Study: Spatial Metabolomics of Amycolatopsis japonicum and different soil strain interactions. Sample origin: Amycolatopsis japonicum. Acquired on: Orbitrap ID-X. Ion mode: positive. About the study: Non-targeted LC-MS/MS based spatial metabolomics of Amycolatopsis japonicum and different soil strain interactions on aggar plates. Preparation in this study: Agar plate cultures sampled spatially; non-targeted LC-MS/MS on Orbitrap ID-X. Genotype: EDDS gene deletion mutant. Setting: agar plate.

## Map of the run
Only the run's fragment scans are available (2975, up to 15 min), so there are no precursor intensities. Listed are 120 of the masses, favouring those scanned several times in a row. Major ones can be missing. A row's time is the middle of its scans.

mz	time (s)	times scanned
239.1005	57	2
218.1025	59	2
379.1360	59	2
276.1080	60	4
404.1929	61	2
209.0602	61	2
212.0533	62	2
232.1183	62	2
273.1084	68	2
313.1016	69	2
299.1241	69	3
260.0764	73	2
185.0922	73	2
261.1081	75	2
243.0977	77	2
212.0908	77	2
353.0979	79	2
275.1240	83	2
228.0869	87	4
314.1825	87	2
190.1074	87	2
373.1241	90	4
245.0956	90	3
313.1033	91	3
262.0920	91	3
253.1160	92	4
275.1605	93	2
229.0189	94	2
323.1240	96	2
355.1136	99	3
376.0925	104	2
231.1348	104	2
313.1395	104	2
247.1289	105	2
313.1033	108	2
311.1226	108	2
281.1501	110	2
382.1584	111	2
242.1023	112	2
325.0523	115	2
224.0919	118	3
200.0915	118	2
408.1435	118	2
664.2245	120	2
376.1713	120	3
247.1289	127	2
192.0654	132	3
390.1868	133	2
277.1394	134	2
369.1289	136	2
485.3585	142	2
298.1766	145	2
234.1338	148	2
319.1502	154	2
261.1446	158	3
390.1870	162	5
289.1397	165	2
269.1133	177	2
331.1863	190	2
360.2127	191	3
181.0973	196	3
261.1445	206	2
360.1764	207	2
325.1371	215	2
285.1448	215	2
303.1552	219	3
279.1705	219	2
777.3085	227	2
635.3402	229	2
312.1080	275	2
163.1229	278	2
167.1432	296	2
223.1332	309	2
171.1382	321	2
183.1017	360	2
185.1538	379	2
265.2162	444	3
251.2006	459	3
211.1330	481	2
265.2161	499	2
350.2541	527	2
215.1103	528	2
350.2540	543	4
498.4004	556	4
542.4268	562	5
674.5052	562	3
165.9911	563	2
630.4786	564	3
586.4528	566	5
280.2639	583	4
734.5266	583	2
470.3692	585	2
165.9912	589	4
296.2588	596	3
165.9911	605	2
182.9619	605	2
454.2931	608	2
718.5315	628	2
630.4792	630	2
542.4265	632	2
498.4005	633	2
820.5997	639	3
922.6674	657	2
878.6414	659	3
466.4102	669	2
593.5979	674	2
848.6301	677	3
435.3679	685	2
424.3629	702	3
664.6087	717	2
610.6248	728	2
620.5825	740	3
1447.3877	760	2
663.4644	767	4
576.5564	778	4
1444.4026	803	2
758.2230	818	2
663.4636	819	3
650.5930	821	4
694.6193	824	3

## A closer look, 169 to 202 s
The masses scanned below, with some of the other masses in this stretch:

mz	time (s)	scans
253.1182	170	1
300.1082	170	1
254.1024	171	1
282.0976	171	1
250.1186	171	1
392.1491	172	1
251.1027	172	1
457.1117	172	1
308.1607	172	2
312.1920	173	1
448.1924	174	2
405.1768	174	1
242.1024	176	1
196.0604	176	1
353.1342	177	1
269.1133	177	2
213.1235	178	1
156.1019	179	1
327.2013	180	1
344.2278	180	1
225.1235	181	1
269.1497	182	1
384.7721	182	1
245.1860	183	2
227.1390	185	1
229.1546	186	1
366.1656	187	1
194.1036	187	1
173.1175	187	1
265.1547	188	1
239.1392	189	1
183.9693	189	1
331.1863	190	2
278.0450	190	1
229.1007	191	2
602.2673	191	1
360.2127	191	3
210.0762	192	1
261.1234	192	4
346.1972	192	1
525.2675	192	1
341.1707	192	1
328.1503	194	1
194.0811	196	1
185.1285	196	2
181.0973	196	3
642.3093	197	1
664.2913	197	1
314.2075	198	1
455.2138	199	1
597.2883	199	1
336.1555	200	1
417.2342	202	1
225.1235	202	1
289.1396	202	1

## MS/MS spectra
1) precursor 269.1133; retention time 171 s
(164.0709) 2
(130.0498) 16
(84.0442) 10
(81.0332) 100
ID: C12H17N2O5+; most likely C12H16N2O5 as [M+H]+. No structure assigned. Estimated probability 0.99. Likely class: Carboxylic acids and derivatives.
Chance of each structure for C12H16N2O5 [M+H]+: CC(=O)NC(CCC(=O)NCc1ccco1)C(=O)O (in silico): 0.23 | other: 0.77

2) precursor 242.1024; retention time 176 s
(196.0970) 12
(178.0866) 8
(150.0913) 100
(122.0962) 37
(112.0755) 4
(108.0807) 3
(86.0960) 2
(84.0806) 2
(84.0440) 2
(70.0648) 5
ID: C11H16NO5+; most likely C11H15NO5 as [M+H]+. No structure assigned. Estimated probability 0.92. Likely class: Carboxylic acids and derivatives.
Chance of each structure for C11H15NO5 [M+H]+: 2-(4-ethenyl-2-oxopyrrolidin-1-yl)pentanedioic acid, C=CC1CC(=O)N(C(CCC(=O)O)C(=O)O)C1: 0.14 | O=C(O)C1CCC(=O)N1C1(C(=O)O)CCCC1 (in silico): 0.06 | other: 0.80

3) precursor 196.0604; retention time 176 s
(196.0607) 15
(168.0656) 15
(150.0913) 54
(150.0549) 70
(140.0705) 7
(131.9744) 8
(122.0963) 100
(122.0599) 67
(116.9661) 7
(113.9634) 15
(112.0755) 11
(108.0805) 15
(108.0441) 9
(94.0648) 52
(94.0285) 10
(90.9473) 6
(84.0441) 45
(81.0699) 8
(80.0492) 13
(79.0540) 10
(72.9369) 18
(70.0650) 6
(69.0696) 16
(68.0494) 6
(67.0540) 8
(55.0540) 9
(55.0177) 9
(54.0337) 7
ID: Neutral losses: CO to 168.0656, CH2O2 to 150.0549, C2H2O3 to 122.0599. Ion formula C9H10NO4+; adduct and structure open. This scan alone may not settle the call. Estimated probability 0.98.

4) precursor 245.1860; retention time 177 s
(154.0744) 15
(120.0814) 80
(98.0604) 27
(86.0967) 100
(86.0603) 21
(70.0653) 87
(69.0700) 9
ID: C12H25N2O3+; most likely C12H24N2O3 as [M+H]+. No structure assigned. Estimated probability 0.99. Likely class: Carboxylic acids and derivatives.
Chance of each structure for C12H24N2O3 [M+H]+: Isoleucylisoleucine, CCC(C)C(N)C(=O)NC(C(=O)O)C(C)CC: 0.08 | H-Leu-Ile-OH, CCC(C)C(NC(=O)C(N)CC(C)C)C(=O)O: 0.06 | Leucylleucine, CC(C)CC(N)C(=O)NC(CC(C)C)C(=O)O: 0.05 | H-Ile-Leu-OH, CCC(C)C(N)C(=O)NC(CC(C)C)C(=O)O: 0.04 | other: 0.77

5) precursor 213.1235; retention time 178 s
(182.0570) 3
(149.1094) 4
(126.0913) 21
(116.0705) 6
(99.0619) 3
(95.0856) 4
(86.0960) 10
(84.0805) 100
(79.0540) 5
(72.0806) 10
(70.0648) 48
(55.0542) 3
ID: C10H17N2O3+; most likely C10H16N2O3 as [M+H]+. No structure assigned. Estimated probability 0.76. Likely class: Carboxylic acids and derivatives.
Chance of each structure: Pro-Pro, O=C(O)C1CCCN1C(=O)C1CCCN1 as [M+H]+: 0.10 | N,N'-Diacetyl-lysine, CC(=O)NCCCCC(NC(C)=O)C(=O)O as [M+H-H2O]+: 0.03 | other: 0.87

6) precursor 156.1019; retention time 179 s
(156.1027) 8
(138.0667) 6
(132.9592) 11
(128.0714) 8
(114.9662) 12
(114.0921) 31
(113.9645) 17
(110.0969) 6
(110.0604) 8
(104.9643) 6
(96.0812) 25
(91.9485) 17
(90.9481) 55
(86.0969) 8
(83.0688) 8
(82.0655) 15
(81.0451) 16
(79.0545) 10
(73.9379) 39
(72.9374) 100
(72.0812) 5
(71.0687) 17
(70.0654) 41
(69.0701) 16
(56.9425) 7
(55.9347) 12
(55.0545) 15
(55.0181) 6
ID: Neutral losses: C2H2O to 114.0921, C2H4O2 to 96.0812. C8H14NO2+; most likely C8H13NO2 as [M+H]+. No structure assigned. Some main peaks are unassigned, so the spectrum may be mixed.

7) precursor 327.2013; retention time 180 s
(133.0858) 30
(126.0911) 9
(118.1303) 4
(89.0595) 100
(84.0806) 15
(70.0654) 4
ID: Fragments with one fitting formula: 133.0858 C6H13O3+, 126.0911 C7H12NO+, 89.0595 C4H9O2+, 84.0806 C5H10N+. No confident formula. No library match.

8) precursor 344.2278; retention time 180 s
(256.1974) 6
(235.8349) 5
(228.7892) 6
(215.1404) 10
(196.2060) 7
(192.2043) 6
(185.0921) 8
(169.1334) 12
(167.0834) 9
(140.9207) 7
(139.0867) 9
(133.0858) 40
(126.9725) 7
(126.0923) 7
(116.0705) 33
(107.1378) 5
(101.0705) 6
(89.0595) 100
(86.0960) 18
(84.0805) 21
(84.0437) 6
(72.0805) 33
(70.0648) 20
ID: Tentative composition C14H34NO8+. Estimated probability 0.88.

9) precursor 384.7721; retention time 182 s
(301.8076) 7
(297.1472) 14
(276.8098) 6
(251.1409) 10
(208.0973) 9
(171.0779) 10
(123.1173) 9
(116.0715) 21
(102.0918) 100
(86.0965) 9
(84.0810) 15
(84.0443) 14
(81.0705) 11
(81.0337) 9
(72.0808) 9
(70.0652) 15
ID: Fragments with one fitting formula: 102.0918 C5H12NO+, 84.0810 C5H10N+, 84.0443 C4H6NO+, 81.0337 C5H5O+, 70.0652 C4H8N+. No confident formula. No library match.

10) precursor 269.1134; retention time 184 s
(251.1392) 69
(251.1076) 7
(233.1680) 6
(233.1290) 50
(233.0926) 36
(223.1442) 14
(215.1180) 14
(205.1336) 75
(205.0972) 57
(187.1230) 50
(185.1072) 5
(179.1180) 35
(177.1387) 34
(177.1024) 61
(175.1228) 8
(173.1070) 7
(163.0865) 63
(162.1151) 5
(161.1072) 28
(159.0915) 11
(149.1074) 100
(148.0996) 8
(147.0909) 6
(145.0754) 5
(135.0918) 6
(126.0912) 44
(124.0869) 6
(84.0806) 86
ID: Neutral losses: 2 H2O to 233.0926, CH2O2 + H2O to 205.0972. C12H17N2O5+; most likely C12H16N2O5 as [M+H]+. No structure assigned. Estimated probability 0.78.

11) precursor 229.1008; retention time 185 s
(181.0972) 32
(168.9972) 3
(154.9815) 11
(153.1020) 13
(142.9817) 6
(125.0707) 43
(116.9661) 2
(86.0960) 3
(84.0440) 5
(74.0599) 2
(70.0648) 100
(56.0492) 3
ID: C10H17N2O2S+; most likely C10H16N2O2S as [M+H]+. No structure assigned. Estimated probability 0.95.
Chance of each structure for C10H16N2O2S [M+H]+: cyclo(methionylpropyl), CSCCC1NC(=O)C2CCCN2C1=O: 0.31 | other: 0.69

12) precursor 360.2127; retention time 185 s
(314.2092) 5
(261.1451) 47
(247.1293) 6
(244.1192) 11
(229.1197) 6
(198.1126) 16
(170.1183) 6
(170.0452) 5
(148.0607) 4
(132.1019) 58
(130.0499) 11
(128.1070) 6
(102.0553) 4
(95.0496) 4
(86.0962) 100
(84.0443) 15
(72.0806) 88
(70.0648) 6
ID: C16H30N3O6+; most likely C16H29N3O6 as [M+H]+. No structure assigned. Estimated probability 0.99. Likely class: Carboxylic acids and derivatives.

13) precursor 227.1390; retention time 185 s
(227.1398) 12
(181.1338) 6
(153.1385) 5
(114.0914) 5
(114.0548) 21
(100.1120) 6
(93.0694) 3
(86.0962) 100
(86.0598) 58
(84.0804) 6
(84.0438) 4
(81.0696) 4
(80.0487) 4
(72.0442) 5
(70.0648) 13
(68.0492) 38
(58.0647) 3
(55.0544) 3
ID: Formula C11H18N2O3, ion [M+H]+. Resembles cyclo(L-Leu-L-4-Hyp) (CC(C)CC1NC(=O)C2CC(O)CN2C1=O) but not peak for peak; possibly an isomer. Class: Organic acids and derivatives > Carboxylic acids and derivatives.

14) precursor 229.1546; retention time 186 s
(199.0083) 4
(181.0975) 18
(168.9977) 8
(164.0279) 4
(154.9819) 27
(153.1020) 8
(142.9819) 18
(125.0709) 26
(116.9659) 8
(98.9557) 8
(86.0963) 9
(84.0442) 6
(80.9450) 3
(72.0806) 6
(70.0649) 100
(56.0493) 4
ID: C11H21N2O3+; most likely C11H20N2O3 as [M+H]+. No structure assigned. Estimated probability 0.89. Likely class: Carboxylic acids and derivatives.

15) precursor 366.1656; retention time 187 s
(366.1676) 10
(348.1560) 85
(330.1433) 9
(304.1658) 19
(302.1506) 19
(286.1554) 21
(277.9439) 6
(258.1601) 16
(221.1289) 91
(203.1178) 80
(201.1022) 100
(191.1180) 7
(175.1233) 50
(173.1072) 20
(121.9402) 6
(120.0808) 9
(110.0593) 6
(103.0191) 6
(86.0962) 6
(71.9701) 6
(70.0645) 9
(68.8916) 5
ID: C17H24N3O6+; most likely C17H23N3O6 as [M+H]+. No structure assigned. This scan alone may not settle the call. Estimated probability 0.72.
Chance of each structure for C17H23N3O6 [M+H]+: CC(N)C(=O)NC(CCC(=O)NC(Cc1ccccc1)C(=O)O)C(=O)O (in silico): 0.16 | other: 0.84

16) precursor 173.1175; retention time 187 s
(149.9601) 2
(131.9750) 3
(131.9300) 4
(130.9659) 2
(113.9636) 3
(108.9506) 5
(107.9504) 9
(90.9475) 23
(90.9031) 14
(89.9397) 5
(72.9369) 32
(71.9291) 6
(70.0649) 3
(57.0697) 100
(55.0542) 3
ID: Tentative composition C9H17O3+. Estimated probability 0.67.

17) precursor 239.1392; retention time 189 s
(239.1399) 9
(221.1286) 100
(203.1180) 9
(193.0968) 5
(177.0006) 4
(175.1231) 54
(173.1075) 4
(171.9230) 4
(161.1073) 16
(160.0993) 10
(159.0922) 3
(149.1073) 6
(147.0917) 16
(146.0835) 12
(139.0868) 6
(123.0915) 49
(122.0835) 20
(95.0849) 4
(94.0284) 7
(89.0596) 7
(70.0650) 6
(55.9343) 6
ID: C12H19N2O3+; most likely C12H18N2O3 as [M+H]+. No structure assigned. Estimated probability 0.95.

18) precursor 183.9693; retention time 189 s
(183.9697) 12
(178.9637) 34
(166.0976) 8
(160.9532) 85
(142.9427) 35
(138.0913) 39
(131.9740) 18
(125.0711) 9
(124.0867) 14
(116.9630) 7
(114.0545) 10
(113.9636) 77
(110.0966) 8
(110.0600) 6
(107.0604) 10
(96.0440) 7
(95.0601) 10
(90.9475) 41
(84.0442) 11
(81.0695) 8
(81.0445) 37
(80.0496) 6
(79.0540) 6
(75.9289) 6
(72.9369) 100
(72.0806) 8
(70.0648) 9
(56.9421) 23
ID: Reads as inorganic or metal-containing ion. Estimated probability 0.80.

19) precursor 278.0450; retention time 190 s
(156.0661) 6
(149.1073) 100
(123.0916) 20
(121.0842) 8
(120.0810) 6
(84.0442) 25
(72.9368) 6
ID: Fragments with one fitting formula: 123.0916 C7H11N2+, 84.0442 C4H6NO+. No confident formula. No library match.

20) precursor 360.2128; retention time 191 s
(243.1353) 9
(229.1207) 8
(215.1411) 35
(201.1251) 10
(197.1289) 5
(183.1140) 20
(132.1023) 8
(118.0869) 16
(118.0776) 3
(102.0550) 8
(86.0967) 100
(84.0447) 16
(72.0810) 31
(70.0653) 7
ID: C16H30N3O6+; most likely C16H29N3O6 as [M+H]+. No structure assigned. Estimated probability 0.99.
Chance of each structure for C16H29N3O6 [M+H]+: Ile-Glu-Val, CCC(C)C(N)C(=O)NC(CCC(=O)O)C(=O)NC(C(=O)O)C(C)C: 0.43 | Leu-Glu-Val, CC(C)CC(N)C(=O)NC(CCC(=O)O)C(=O)NC(C(=O)O)C(C)C: 0.09 | other: 0.48

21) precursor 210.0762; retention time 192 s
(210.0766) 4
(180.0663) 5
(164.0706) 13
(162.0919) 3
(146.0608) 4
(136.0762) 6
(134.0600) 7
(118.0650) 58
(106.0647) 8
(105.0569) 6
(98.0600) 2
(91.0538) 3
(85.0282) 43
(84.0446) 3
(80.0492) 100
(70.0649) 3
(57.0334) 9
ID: Ion formula C10H12NO4+; adduct and structure open. Estimated probability 1.00.

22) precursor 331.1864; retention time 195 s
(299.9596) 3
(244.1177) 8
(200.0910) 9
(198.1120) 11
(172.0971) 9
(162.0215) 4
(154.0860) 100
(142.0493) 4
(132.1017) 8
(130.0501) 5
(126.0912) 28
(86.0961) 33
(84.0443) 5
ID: C15H27N2O6+; most likely C15H26N2O6 as [M+H]+. No structure assigned. Estimated probability 0.98. Likely class: Carboxylic acids and derivatives.

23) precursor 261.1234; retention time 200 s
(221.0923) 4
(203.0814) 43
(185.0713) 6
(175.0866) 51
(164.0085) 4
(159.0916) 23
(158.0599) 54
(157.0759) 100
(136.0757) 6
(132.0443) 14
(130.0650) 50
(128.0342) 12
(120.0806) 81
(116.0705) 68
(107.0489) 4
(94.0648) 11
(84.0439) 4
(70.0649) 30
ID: Tentative composition C14H17N2O3+. Estimated probability 0.86.

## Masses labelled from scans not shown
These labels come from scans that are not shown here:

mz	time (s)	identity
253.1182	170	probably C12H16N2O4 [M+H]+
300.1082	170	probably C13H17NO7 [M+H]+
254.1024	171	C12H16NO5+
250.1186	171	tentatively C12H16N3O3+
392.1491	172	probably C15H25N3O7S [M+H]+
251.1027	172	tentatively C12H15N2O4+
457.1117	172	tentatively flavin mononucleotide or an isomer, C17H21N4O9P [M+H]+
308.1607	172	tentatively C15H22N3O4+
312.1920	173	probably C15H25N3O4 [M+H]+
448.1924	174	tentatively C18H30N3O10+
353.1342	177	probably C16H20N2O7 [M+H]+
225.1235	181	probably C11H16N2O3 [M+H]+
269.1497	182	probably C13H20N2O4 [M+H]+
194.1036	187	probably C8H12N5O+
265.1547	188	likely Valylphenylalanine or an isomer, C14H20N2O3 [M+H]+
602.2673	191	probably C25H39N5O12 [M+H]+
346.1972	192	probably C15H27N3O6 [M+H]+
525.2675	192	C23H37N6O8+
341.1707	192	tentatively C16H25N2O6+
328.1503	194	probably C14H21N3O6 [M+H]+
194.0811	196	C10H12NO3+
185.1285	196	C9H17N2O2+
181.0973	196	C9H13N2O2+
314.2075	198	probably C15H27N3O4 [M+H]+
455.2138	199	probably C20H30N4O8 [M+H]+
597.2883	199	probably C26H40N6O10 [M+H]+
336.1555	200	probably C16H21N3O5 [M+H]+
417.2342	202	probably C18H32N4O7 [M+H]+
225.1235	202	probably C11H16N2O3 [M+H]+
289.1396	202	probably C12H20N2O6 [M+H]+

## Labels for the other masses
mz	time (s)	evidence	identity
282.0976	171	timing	probably [M+H-H2O]+ of the molecule that gives 300.1082 (C13H17NO7)
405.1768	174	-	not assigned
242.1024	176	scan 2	probably C11H15NO5 [M+H]+
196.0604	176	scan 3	probably C9H10NO4+
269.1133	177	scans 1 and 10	probably C12H16N2O5 [M+H]+
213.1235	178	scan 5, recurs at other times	probably C10H16N2O3 [M+H]+ (perhaps background, or a peak's tail)
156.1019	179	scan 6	probably C8H13NO2 [M+H]+ (the spectrum may be mixed)
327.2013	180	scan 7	not assigned
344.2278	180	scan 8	tentatively C14H34NO8+
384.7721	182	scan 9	not assigned
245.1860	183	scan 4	probably C12H24N2O3 [M+H]+
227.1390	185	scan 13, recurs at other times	tentatively cyclo(L-Leu-L-4-Hyp) or an isomer, C11H18N2O3 [M+H]+ (perhaps background, or a peak's tail)
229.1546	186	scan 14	probably C11H20N2O3 [M+H]+
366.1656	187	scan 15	probably C17H23N3O6 [M+H]+
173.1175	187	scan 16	tentatively C9H17O3+
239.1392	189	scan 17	probably C12H18N2O3 [M+H]+
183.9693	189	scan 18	probably an inorganic or metal-containing ion
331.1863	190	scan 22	probably C15H26N2O6 [M+H]+
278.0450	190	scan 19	not assigned
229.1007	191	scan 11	probably C10H16N2O2S [M+H]+
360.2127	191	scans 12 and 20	probably C16H29N3O6 [M+H]+
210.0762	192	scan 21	C10H12NO4+
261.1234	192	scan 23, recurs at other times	tentatively C14H17N2O3+ (perhaps background, or a peak's tail)
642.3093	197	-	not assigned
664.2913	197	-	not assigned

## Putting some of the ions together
- At 170 s, 2 masses probably come from one molecule, C13H17NO7: 300.1082 [M+H]+ and 282.0976 [M+H-H2O]+.